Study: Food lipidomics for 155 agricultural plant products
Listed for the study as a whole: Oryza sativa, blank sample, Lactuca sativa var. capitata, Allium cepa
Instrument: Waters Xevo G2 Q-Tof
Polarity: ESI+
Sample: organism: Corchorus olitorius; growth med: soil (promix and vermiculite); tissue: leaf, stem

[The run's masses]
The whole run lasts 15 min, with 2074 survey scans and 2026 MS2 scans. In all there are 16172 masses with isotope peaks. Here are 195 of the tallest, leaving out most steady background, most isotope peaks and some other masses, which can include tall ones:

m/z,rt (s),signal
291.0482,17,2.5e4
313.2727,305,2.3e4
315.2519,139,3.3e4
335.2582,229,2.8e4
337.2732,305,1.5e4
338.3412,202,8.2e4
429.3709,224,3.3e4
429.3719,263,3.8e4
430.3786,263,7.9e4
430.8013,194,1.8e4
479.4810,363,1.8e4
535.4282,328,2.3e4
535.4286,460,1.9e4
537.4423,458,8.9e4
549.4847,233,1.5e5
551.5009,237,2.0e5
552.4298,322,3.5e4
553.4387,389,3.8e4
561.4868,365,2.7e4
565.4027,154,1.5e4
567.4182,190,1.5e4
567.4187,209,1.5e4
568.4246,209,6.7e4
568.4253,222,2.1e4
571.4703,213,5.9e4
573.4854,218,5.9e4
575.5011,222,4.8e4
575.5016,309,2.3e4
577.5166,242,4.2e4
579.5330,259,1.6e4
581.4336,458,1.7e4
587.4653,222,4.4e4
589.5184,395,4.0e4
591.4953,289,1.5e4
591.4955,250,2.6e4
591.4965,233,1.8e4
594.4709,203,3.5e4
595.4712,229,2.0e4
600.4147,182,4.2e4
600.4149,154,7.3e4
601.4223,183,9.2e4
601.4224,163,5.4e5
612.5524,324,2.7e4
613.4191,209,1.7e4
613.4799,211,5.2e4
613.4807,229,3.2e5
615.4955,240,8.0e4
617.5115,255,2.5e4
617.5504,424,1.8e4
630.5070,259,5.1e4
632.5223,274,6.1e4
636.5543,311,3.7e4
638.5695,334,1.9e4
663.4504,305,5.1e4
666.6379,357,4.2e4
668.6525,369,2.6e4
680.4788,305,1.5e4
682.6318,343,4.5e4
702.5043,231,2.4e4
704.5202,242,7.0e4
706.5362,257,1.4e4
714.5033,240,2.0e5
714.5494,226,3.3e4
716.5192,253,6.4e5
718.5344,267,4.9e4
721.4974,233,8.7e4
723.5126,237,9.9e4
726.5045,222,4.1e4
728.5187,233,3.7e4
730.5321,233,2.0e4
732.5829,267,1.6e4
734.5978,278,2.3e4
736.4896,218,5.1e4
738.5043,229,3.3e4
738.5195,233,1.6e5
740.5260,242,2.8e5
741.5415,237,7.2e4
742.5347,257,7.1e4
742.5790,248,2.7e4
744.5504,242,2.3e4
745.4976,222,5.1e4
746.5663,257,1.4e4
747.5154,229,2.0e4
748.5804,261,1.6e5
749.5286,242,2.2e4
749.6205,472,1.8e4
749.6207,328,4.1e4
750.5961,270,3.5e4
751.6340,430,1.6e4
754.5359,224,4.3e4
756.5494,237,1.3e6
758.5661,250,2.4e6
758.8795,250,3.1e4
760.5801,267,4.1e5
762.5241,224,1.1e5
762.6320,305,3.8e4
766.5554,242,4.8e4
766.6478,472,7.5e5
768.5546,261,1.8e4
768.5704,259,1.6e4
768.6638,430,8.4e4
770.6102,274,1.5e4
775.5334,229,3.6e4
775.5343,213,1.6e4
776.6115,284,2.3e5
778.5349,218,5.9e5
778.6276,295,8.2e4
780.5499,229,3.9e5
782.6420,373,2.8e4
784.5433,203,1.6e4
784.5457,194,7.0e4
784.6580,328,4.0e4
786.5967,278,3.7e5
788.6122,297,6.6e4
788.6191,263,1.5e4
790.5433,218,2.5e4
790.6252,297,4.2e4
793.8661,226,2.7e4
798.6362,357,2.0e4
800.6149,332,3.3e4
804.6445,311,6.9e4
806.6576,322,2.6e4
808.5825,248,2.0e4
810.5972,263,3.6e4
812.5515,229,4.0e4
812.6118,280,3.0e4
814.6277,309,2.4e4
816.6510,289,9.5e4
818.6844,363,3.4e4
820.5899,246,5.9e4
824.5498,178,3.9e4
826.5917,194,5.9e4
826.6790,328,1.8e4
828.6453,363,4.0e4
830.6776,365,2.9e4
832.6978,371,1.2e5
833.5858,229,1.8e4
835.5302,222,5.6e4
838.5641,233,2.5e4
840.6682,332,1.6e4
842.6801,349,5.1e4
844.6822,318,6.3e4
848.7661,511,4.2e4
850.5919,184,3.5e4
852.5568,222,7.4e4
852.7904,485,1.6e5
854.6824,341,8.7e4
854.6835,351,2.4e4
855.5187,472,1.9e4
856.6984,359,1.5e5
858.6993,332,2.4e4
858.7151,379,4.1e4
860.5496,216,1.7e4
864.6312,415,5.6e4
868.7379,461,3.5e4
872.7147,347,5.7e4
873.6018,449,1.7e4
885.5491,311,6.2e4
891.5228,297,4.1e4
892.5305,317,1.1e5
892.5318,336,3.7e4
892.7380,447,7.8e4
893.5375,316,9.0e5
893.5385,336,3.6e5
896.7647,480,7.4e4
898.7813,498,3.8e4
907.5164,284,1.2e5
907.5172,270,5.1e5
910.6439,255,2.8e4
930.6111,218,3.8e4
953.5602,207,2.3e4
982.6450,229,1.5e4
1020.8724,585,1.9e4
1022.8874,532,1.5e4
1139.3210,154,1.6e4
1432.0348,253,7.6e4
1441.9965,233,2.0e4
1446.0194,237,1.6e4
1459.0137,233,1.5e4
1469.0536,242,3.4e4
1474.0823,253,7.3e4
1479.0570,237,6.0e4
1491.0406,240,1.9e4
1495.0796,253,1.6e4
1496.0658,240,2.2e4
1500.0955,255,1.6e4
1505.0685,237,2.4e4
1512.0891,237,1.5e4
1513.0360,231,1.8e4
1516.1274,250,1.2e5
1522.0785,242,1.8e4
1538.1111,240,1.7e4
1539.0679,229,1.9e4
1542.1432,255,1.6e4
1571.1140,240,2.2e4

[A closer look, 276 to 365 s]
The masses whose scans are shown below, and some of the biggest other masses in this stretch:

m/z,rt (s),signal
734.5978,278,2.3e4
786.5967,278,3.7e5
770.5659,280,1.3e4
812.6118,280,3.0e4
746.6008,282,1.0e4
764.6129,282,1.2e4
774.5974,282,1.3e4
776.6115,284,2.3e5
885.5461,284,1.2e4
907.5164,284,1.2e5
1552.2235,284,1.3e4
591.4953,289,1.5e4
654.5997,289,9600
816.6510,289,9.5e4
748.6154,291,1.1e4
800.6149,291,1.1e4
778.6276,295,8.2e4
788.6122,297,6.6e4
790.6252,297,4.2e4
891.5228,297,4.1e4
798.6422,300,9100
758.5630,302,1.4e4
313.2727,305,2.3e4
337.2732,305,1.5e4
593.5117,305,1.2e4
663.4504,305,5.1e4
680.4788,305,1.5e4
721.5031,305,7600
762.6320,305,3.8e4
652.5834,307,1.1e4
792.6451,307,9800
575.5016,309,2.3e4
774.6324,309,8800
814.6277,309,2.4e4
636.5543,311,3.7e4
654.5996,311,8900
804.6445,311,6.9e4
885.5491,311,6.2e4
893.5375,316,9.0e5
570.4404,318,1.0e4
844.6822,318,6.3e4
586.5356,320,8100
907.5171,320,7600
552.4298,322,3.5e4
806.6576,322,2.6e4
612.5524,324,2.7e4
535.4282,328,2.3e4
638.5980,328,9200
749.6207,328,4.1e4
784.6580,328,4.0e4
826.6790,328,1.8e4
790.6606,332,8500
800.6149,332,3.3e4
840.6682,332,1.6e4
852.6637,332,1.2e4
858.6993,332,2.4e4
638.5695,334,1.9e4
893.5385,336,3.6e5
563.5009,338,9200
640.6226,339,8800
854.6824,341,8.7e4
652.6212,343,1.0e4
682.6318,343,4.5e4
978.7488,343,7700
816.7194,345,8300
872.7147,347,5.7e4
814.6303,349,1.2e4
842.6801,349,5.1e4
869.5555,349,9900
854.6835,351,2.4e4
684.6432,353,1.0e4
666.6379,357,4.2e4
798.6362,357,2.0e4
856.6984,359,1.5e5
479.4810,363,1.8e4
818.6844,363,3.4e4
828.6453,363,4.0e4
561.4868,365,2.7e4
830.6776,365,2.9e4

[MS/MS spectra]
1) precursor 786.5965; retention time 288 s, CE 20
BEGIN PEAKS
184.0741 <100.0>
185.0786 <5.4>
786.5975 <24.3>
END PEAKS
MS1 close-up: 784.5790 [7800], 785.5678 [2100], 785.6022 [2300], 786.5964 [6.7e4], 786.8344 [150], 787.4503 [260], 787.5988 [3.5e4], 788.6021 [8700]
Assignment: Composition C44H85NO8P+; not identified further. Class: Glycerophospholipids.
Peak formulas, by exact mass: 184.0741 = C5H15NO4P+; 786.5975 = precursor

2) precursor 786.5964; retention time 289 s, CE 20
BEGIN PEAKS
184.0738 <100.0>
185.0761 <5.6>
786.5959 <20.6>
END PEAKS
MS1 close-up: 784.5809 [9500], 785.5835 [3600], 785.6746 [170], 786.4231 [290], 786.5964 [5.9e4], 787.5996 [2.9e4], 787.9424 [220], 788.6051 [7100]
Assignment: Composition C44H85NO8P+; not identified further. Class: Glycerophospholipids.
Peak formulas, by exact mass: 184.0738 = C5H15NO4P+; 786.5959 = precursor

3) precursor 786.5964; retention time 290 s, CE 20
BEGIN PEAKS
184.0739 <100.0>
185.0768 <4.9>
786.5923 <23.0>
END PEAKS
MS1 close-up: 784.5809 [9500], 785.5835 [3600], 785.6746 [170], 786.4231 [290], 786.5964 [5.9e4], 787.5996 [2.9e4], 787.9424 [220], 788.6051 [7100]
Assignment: Level 3: PC 36:2 | C44H84NO8P | [M+H]+. Only the total of carbons and double bonds is known.
Peak formulas, by exact mass: 184.0739 = C5H15NO4P+; 786.5923 = precursor

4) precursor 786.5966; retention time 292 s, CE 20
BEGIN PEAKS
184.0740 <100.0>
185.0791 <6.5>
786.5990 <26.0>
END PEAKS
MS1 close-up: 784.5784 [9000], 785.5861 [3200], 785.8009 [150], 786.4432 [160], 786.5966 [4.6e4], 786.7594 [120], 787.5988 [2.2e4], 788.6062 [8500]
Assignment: Composition C44H85NO8P+; not identified further. Class: Glycerophospholipids.
Peak formulas, by exact mass: 184.0740 = C5H15NO4P+; 786.5990 = precursor

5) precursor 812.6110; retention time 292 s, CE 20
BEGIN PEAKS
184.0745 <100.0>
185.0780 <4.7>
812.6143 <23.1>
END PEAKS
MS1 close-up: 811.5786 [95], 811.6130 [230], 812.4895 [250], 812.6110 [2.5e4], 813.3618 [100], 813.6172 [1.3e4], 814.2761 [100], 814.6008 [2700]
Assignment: Fragments are those of a phosphatidylcholine. Mass fits PC 38:3, C46H86NO8P, as [M+H]+. Only the total of carbons and double bonds is known.

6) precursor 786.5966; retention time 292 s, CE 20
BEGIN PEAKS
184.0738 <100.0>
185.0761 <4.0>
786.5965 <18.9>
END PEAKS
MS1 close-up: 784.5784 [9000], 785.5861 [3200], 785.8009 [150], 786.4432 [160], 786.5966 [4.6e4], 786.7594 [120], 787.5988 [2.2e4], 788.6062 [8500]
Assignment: Composition C44H85NO8P+; not identified further. Class: Glycerophospholipids.
Peak formulas, by exact mass: 184.0738 = C5H15NO4P+; 786.5965 = precursor

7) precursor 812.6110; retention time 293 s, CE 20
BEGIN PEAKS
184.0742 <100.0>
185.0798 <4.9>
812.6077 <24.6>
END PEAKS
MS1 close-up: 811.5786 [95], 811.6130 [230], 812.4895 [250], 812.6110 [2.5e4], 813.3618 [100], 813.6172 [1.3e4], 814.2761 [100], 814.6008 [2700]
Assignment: phosphatidylcholine; PC 38:3; C46H86NO8P; [M+H]+. Only the total of carbons and double bonds is known.
Peak formulas, by exact mass: 184.0742 = C5H15NO4P+; 812.6077 = precursor

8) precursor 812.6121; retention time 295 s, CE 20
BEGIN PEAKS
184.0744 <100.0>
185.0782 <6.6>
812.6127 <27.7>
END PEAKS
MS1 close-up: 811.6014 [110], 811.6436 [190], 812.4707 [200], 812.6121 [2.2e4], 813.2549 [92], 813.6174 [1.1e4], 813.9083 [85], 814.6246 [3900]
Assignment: C46H87NO8P+; most likely C46H86NO8P as [M+H]+. No structure assigned. Class: Glycerophospholipids.
Peak formulas, by exact mass: 184.0744 = C5H15NO4P+; 812.6127 = precursor

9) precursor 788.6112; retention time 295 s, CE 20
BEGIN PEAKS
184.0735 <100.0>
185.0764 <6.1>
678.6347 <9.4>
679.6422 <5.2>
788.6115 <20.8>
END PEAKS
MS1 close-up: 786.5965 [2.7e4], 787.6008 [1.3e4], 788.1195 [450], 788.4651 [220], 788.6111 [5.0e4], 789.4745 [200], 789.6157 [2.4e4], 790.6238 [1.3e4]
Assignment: [M+H]+ of PC 36:1, C44H86NO8P (rule-based lipid annotation).
Peak formulas, by exact mass: 184.0735 = C5H15NO4P+; 788.6115 = precursor

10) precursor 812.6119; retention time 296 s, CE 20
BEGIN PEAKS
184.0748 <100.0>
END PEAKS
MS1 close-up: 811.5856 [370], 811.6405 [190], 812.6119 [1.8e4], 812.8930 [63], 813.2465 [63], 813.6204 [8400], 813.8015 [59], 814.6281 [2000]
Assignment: Level 3: PC 38:3 | C46H86NO8P | [M+H]+. Sum composition; the individual chains are not resolved.
Peak formulas, by exact mass: 184.0748 = C12H10NO+

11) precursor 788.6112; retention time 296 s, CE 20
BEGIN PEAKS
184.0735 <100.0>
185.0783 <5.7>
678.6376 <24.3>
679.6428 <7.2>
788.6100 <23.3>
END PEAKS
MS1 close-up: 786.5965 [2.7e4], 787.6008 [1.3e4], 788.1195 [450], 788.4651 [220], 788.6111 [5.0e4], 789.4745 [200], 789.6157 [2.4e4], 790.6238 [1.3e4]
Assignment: Lipid: PC 36:1 (C44H86NO8P, [M+H]+).
Peak formulas, by exact mass: 184.0735 = C5H15NO4P+; 678.6376 = C43H84NO4+; 788.6100 = precursor

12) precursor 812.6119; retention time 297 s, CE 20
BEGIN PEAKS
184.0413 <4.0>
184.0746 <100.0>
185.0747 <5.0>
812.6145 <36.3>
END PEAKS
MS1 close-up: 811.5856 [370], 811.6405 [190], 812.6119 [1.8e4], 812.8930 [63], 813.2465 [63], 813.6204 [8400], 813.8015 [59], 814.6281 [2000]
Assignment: Level 3: PC 38:3 | C46H86NO8P | [M+H]+.

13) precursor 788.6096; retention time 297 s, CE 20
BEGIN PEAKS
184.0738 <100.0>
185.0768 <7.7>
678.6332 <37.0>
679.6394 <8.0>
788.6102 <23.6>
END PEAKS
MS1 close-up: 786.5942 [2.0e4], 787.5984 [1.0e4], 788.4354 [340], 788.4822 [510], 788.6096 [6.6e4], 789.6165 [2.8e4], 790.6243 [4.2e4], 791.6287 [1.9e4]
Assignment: Fragments are those of a phosphatidylcholine. Mass fits PC 36:1, C44H86NO8P, as [M+H]+. Sum composition; the individual chains are not resolved.
Peak formulas, by exact mass: 184.0738 = C5H15NO4P+; 788.6102 = precursor

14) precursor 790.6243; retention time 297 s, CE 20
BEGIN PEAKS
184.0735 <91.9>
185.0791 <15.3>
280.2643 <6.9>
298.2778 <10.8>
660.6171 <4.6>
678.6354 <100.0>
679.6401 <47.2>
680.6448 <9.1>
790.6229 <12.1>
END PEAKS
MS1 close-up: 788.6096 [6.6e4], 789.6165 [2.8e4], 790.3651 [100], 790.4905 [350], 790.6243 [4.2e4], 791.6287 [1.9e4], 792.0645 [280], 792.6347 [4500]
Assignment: Tentatively the lipid PC 36:1 (C44H86NO8P, [M+H]+). What was isolated is the M+2 isotope of that ion.

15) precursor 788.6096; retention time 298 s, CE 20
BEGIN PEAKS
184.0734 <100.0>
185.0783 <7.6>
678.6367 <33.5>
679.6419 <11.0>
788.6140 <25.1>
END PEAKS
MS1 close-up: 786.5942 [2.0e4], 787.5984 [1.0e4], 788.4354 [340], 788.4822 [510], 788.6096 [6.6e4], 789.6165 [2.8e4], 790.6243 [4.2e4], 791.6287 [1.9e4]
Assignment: [M+H]+ of PC 36:1, C44H86NO8P (rule-based lipid annotation). Sum composition; the individual chains are not resolved.
Peak formulas, by exact mass: 184.0734 = C5H15NO4P+; 678.6367 = C43H84NO4+; 788.6140 = precursor

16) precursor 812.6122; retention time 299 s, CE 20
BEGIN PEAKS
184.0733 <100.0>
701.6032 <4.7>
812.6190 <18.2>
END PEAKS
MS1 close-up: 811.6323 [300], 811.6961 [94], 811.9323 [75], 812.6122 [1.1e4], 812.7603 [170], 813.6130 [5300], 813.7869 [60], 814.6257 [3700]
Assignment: C46H87NO8P+; most likely C46H86NO8P as [M+H]+. No structure assigned. Class: Glycerophospholipids.
Peak formulas, by exact mass: 184.0733 = C5H15NO4P+; 701.6032 = C45H82O3P+; 812.6190 = precursor

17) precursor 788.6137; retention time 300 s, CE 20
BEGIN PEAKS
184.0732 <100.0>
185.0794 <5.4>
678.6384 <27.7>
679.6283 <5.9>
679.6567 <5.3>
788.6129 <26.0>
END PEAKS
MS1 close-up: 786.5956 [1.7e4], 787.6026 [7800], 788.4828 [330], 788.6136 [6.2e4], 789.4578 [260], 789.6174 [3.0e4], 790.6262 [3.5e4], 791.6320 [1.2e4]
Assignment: Level 3: PC 36:1 | C44H86NO8P | [M+H]+. Sum composition; the individual chains are not resolved.
Peak formulas, by exact mass: 184.0732 = C5H15NO4P+; 678.6384 = C43H84NO4+; 788.6129 = precursor

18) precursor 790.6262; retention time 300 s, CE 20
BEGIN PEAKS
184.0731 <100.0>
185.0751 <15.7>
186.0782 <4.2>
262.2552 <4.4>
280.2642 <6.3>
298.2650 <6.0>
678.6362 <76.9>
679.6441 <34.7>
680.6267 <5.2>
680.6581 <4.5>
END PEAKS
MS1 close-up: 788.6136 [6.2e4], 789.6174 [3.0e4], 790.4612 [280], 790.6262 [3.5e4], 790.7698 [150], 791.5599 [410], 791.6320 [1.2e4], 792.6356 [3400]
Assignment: PC 36:0, C44H88NO8P, [M+H]+; phosphatidylcholine by its class-specific fragments.
Peak formulas, by exact mass: 184.0731 = C5H15NO4P+; 280.2642 = C18H34NO+; 678.6362 = C43H84NO4+; 680.6581 = C43H86NO4+

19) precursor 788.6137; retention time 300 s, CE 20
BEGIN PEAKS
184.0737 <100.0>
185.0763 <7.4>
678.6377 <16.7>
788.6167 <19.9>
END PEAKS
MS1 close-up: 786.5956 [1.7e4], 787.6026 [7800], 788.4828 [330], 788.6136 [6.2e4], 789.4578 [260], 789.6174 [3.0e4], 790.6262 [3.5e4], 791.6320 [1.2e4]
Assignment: phosphatidylcholine; PC 36:1; C44H86NO8P; [M+H]+. Sum composition; the individual chains are not resolved.
Peak formulas, by exact mass: 184.0737 = C5H15NO4P+; 678.6377 = C43H84NO4+; 788.6167 = precursor

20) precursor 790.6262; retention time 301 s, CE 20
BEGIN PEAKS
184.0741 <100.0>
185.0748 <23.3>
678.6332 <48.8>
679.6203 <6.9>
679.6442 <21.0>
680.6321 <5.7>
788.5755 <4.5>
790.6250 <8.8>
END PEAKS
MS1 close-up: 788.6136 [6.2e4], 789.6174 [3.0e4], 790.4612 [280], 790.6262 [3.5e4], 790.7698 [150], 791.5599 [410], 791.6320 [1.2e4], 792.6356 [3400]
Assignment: PC 36:0, C44H88NO8P, [M+H]+; phosphatidylcholine by its class-specific fragments. Only the total of carbons and double bonds is known.
Peak formulas, by exact mass: 184.0741 = C5H15NO4P+; 679.6203 = C43H83O5+; 790.6250 = precursor

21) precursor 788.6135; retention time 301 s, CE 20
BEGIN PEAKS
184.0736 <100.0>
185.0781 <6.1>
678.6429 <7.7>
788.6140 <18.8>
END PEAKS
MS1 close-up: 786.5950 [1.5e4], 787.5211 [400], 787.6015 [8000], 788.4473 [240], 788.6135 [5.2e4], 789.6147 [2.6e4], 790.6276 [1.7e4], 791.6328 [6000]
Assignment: Lipid: PC 36:1 (C44H86NO8P, [M+H]+).
Peak formulas, by exact mass: 184.0736 = C5H15NO4P+; 678.6429 = C43H84NO4+; 788.6140 = precursor

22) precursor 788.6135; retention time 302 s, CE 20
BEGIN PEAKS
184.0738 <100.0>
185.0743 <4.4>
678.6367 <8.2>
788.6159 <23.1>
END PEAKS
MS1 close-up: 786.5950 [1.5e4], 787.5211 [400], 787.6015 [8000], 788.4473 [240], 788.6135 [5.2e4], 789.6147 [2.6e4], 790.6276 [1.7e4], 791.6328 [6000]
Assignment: Level 3: PC 36:1 | C44H86NO8P | [M+H]+.
Peak formulas, by exact mass: 184.0738 = C5H15NO4P+; 678.6367 = C43H84NO4+; 788.6159 = precursor

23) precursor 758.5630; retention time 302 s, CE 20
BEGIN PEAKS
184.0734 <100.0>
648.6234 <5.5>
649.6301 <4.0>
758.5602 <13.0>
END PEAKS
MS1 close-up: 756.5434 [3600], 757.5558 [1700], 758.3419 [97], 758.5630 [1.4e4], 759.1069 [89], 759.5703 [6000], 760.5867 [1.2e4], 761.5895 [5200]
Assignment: Lipid: PC 34:2 (C42H80NO8P, [M+H]+).
Peak formulas, by exact mass: 184.0734 = C5H15NO4P+

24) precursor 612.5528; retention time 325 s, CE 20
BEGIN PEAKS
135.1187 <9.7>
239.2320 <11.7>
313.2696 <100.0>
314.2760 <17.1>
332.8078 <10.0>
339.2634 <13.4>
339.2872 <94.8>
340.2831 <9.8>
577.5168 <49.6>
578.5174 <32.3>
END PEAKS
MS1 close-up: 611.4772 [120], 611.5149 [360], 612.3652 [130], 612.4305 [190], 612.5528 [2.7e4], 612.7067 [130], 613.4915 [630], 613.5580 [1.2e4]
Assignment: Composition C37H74NO5+; not identified further. A better scan would help confirm this.

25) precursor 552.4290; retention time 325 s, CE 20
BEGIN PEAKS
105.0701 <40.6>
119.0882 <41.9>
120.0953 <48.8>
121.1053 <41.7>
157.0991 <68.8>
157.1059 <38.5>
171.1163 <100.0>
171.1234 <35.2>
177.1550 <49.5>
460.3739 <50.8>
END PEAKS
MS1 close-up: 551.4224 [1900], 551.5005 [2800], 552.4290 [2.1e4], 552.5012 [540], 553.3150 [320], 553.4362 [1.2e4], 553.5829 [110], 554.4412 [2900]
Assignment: Low-mass fragments fit 171.1234 C7H15N4O+, 171.1163 C13H15+, 105.0701 C8H9+. Formula: undetermined. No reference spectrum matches.

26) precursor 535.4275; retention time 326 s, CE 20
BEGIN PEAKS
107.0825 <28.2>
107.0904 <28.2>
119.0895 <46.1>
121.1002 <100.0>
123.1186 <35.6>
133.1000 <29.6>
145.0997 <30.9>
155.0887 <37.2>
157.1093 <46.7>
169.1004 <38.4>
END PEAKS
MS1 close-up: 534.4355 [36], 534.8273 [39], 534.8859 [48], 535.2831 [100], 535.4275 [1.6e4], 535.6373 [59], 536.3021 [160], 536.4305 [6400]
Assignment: Ion formula probably C40H55+. A better scan would help confirm this. Some main peaks are unassigned, so the spectrum may be mixed.

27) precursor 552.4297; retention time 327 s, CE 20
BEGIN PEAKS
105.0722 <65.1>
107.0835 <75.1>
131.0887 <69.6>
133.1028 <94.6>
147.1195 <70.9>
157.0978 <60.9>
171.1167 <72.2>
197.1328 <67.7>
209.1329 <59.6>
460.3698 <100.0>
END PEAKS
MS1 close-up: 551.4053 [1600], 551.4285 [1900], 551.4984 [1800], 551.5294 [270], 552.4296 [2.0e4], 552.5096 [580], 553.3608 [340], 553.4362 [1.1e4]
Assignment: Low-mass fragments fit 171.1167 C13H15+. Formula: undetermined. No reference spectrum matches.

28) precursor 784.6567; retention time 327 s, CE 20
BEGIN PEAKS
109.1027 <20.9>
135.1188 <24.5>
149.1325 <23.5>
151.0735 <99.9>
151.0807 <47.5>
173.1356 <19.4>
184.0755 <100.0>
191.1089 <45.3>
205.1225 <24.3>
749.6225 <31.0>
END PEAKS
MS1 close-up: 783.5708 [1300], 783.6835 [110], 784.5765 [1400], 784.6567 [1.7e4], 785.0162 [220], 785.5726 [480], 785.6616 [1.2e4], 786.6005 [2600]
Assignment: Mass differences fit H2O + NH3 to 749.6225. Low-mass fragments fit 149.1325 C11H17+. Formula: undetermined. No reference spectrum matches.

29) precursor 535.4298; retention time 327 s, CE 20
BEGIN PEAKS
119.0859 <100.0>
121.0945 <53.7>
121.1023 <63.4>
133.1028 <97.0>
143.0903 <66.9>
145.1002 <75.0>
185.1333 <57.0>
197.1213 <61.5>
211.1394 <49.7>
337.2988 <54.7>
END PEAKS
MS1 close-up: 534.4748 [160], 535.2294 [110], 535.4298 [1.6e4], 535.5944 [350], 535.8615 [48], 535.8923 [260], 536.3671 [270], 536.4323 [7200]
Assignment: Ion formula probably C40H55+. A better scan would help confirm this. Some main peaks are unassigned, so the spectrum may be mixed.

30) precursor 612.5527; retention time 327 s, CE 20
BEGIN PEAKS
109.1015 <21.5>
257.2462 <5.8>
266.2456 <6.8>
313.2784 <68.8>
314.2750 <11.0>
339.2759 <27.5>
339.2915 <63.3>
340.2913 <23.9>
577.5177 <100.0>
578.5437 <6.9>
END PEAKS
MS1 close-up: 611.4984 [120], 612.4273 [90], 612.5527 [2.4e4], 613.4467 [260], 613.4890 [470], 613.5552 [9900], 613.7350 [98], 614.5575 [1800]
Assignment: Composition C37H74NO5+; not identified further. A better scan would help confirm this.

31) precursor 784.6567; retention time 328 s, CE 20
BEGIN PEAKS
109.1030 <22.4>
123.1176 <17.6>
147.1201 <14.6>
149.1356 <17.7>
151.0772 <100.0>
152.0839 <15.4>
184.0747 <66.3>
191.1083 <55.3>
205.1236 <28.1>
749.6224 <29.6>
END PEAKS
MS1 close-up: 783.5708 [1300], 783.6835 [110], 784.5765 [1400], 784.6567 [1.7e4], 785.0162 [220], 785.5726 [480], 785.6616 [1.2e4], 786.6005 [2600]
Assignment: Mass differences fit H2O + NH3 to 749.6224. Low-mass fragments fit 123.1176 C9H15+. Formula: undetermined. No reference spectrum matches.

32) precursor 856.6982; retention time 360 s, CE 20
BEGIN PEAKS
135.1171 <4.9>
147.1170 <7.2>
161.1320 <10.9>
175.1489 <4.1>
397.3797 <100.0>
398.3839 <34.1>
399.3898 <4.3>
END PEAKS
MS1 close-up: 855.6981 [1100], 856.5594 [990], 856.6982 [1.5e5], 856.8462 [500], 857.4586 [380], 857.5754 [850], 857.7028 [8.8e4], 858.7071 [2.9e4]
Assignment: Tentatively CCCCCC=CCC=CCCCCCCCC(=O)OCC1OC(OC2CCC3(C)C(=CCC4C3CCC3(C)C(C(C)CCC(CC)C(C)C)CCC43)C2)C(O)C(O)C1O or a related isomer (C53H90O7, [M+NH4]+).

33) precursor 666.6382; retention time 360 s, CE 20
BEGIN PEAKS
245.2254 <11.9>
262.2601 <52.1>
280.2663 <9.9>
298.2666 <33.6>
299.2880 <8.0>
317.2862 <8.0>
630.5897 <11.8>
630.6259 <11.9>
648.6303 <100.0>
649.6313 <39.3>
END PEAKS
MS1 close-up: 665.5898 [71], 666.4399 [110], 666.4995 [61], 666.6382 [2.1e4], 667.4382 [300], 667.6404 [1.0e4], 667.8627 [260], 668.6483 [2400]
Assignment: Tentatively the lipid Cer 42:1;O3 (C42H83NO4, [M+H]+).
Peak formulas, by exact mass: 245.2254 = C18H29+; 298.2666 = C22H34+•; 648.6303 = C42H82NO3+ (loss of H2O)

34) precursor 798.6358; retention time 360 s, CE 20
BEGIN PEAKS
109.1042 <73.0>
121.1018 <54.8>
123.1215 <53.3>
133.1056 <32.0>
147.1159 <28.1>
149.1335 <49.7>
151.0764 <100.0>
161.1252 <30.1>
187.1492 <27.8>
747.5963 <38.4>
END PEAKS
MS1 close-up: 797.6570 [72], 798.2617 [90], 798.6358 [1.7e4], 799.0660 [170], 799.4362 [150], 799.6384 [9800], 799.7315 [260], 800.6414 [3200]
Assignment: Low-mass fragments fit 147.1159 C11H15+. Formula: undetermined. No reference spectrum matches.

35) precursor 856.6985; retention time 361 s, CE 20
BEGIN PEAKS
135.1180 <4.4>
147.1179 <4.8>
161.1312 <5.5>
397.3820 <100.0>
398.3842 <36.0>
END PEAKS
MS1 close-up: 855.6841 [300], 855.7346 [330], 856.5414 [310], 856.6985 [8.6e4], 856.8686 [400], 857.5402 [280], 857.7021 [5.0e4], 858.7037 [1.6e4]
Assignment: Tentatively CCCCCC=CCC=CCCCCCCCC(=O)OCC1OC(OC2CCC3(C)C(=CCC4C3CCC3(C)C(C(C)CCC(CC)C(C)C)CCC43)C2)C(O)C(O)C1O or a related isomer (C53H90O7, [M+NH4]+). Class: Steroids and steroid derivatives.
Peak formulas, by exact mass: 397.3820 = C29H49+

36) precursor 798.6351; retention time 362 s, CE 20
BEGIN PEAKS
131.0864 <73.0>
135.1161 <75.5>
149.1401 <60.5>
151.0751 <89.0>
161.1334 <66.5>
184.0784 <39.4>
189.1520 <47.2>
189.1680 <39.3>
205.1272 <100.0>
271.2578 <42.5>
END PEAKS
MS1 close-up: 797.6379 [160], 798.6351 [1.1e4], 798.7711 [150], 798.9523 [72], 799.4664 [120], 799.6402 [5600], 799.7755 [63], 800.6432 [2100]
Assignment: Low-mass fragments fit 161.1334 C12H17+, 149.1401 C5H17N4O+, 131.0864 C10H11+. Formula: undetermined. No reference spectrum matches.

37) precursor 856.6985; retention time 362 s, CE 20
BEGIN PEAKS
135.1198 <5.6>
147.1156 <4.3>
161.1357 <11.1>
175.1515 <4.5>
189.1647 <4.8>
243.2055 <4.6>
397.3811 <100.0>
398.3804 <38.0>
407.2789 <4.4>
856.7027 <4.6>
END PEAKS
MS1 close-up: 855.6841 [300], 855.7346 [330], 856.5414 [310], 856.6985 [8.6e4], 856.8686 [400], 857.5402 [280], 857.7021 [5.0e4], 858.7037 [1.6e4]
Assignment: Composition C53H94NO7+; not identified further. Class: Steroids and steroid derivatives. A better scan would help confirm this.
Peak formulas, by exact mass: 189.1647 = C14H21+; 397.3811 = C29H49+; 398.3804 = C28H48N+; 407.2789 = C24H39O5+; 856.7027 = precursor

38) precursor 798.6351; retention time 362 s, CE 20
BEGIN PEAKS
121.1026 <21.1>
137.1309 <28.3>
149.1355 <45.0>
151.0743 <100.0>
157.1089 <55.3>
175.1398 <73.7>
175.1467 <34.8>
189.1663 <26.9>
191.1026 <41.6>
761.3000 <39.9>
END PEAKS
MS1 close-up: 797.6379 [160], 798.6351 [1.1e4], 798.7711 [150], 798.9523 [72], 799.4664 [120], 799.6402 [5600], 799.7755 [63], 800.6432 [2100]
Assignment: Formula: undetermined. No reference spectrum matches.

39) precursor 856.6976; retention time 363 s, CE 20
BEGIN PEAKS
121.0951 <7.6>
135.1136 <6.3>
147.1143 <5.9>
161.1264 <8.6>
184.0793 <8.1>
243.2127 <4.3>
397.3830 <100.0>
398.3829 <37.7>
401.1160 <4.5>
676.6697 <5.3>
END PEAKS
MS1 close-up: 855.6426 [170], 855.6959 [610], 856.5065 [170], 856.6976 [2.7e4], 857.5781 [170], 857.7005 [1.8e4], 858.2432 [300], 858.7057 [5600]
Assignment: C53H94NO7+; most likely C53H90O7 as [M+NH4]+. No structure assigned. Class: Steroids and steroid derivatives.
Peak formulas, by exact mass: 397.3830 = C29H49+

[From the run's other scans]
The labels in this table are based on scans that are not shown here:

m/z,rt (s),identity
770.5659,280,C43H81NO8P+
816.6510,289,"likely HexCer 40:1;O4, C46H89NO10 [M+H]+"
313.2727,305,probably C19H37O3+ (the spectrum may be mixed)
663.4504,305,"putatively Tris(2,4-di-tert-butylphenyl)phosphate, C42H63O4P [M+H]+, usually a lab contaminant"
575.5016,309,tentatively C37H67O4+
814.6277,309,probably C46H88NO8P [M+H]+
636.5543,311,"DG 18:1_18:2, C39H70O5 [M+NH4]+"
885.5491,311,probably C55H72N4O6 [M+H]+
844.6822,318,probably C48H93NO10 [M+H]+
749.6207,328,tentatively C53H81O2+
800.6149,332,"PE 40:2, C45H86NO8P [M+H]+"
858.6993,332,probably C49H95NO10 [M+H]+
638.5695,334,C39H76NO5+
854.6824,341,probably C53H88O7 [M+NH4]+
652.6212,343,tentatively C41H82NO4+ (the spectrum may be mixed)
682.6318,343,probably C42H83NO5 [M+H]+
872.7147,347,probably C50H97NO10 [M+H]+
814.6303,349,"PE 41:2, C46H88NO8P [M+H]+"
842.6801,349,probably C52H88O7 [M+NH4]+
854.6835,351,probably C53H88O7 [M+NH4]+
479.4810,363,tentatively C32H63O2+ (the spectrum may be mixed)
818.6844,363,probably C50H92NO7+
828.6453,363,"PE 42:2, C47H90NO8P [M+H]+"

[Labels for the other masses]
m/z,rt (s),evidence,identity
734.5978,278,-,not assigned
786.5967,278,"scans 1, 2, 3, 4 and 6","PC 36:2, C44H84NO8P [M+H]+"
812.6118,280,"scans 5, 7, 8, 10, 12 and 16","PC 38:3, C46H86NO8P [M+H]+"
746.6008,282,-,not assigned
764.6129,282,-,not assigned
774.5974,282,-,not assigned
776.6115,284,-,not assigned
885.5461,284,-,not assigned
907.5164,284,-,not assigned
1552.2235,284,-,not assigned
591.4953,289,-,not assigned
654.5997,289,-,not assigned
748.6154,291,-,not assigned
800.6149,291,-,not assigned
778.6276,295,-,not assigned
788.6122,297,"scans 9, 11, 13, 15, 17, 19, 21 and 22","PC 36:1, C44H86NO8P [M+H]+"
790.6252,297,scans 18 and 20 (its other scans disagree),"PC 36:0, C44H88NO8P [M+H]+"
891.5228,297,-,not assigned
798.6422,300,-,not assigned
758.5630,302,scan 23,"PC 34:2, C42H80NO8P [M+H]+"
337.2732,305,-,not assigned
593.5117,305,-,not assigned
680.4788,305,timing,"probably [M+NH4]+ of the molecule that gives 663.4504 (putatively Tris(2,4-di-tert-butylphenyl)phosphate), usually a lab contaminant"
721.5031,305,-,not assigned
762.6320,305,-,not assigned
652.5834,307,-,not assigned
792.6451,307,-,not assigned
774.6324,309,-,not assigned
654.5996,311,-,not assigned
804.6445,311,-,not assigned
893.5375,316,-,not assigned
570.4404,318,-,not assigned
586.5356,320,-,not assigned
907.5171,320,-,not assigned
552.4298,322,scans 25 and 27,not assigned
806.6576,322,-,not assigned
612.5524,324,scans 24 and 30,probably C37H74NO5+
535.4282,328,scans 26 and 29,tentatively C40H55+ (the spectrum may be mixed)
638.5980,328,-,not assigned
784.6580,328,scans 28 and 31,not assigned
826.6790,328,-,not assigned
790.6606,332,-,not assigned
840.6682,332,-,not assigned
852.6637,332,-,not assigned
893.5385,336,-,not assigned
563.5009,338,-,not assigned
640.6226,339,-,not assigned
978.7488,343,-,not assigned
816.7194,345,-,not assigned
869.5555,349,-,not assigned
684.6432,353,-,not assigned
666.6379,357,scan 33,"tentatively Cer 42:1;O3, C42H83NO4 [M+H]+"
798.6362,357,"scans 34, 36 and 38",not assigned
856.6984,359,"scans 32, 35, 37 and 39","tentatively CCCCCC=CCC=CCCCCCCCC(=O)OCC1OC(OC2CCC3(C)C(=CCC4C3CCC3(C)C(C(C)CCC(CC)C(C)C)CCC43)C2)C(O)C(O)C1O or an isomer, C53H90O7 [M+NH4]+"
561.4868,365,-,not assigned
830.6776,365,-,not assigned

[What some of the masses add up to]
- At 305 s, 2 masses probably come from one molecule, putatively Tris(2,4-di-tert-butylphenyl)phosphate (C42H63O4P), usually a lab contaminant: 663.4504 [M+H]+ and 680.4788 [M+NH4]+.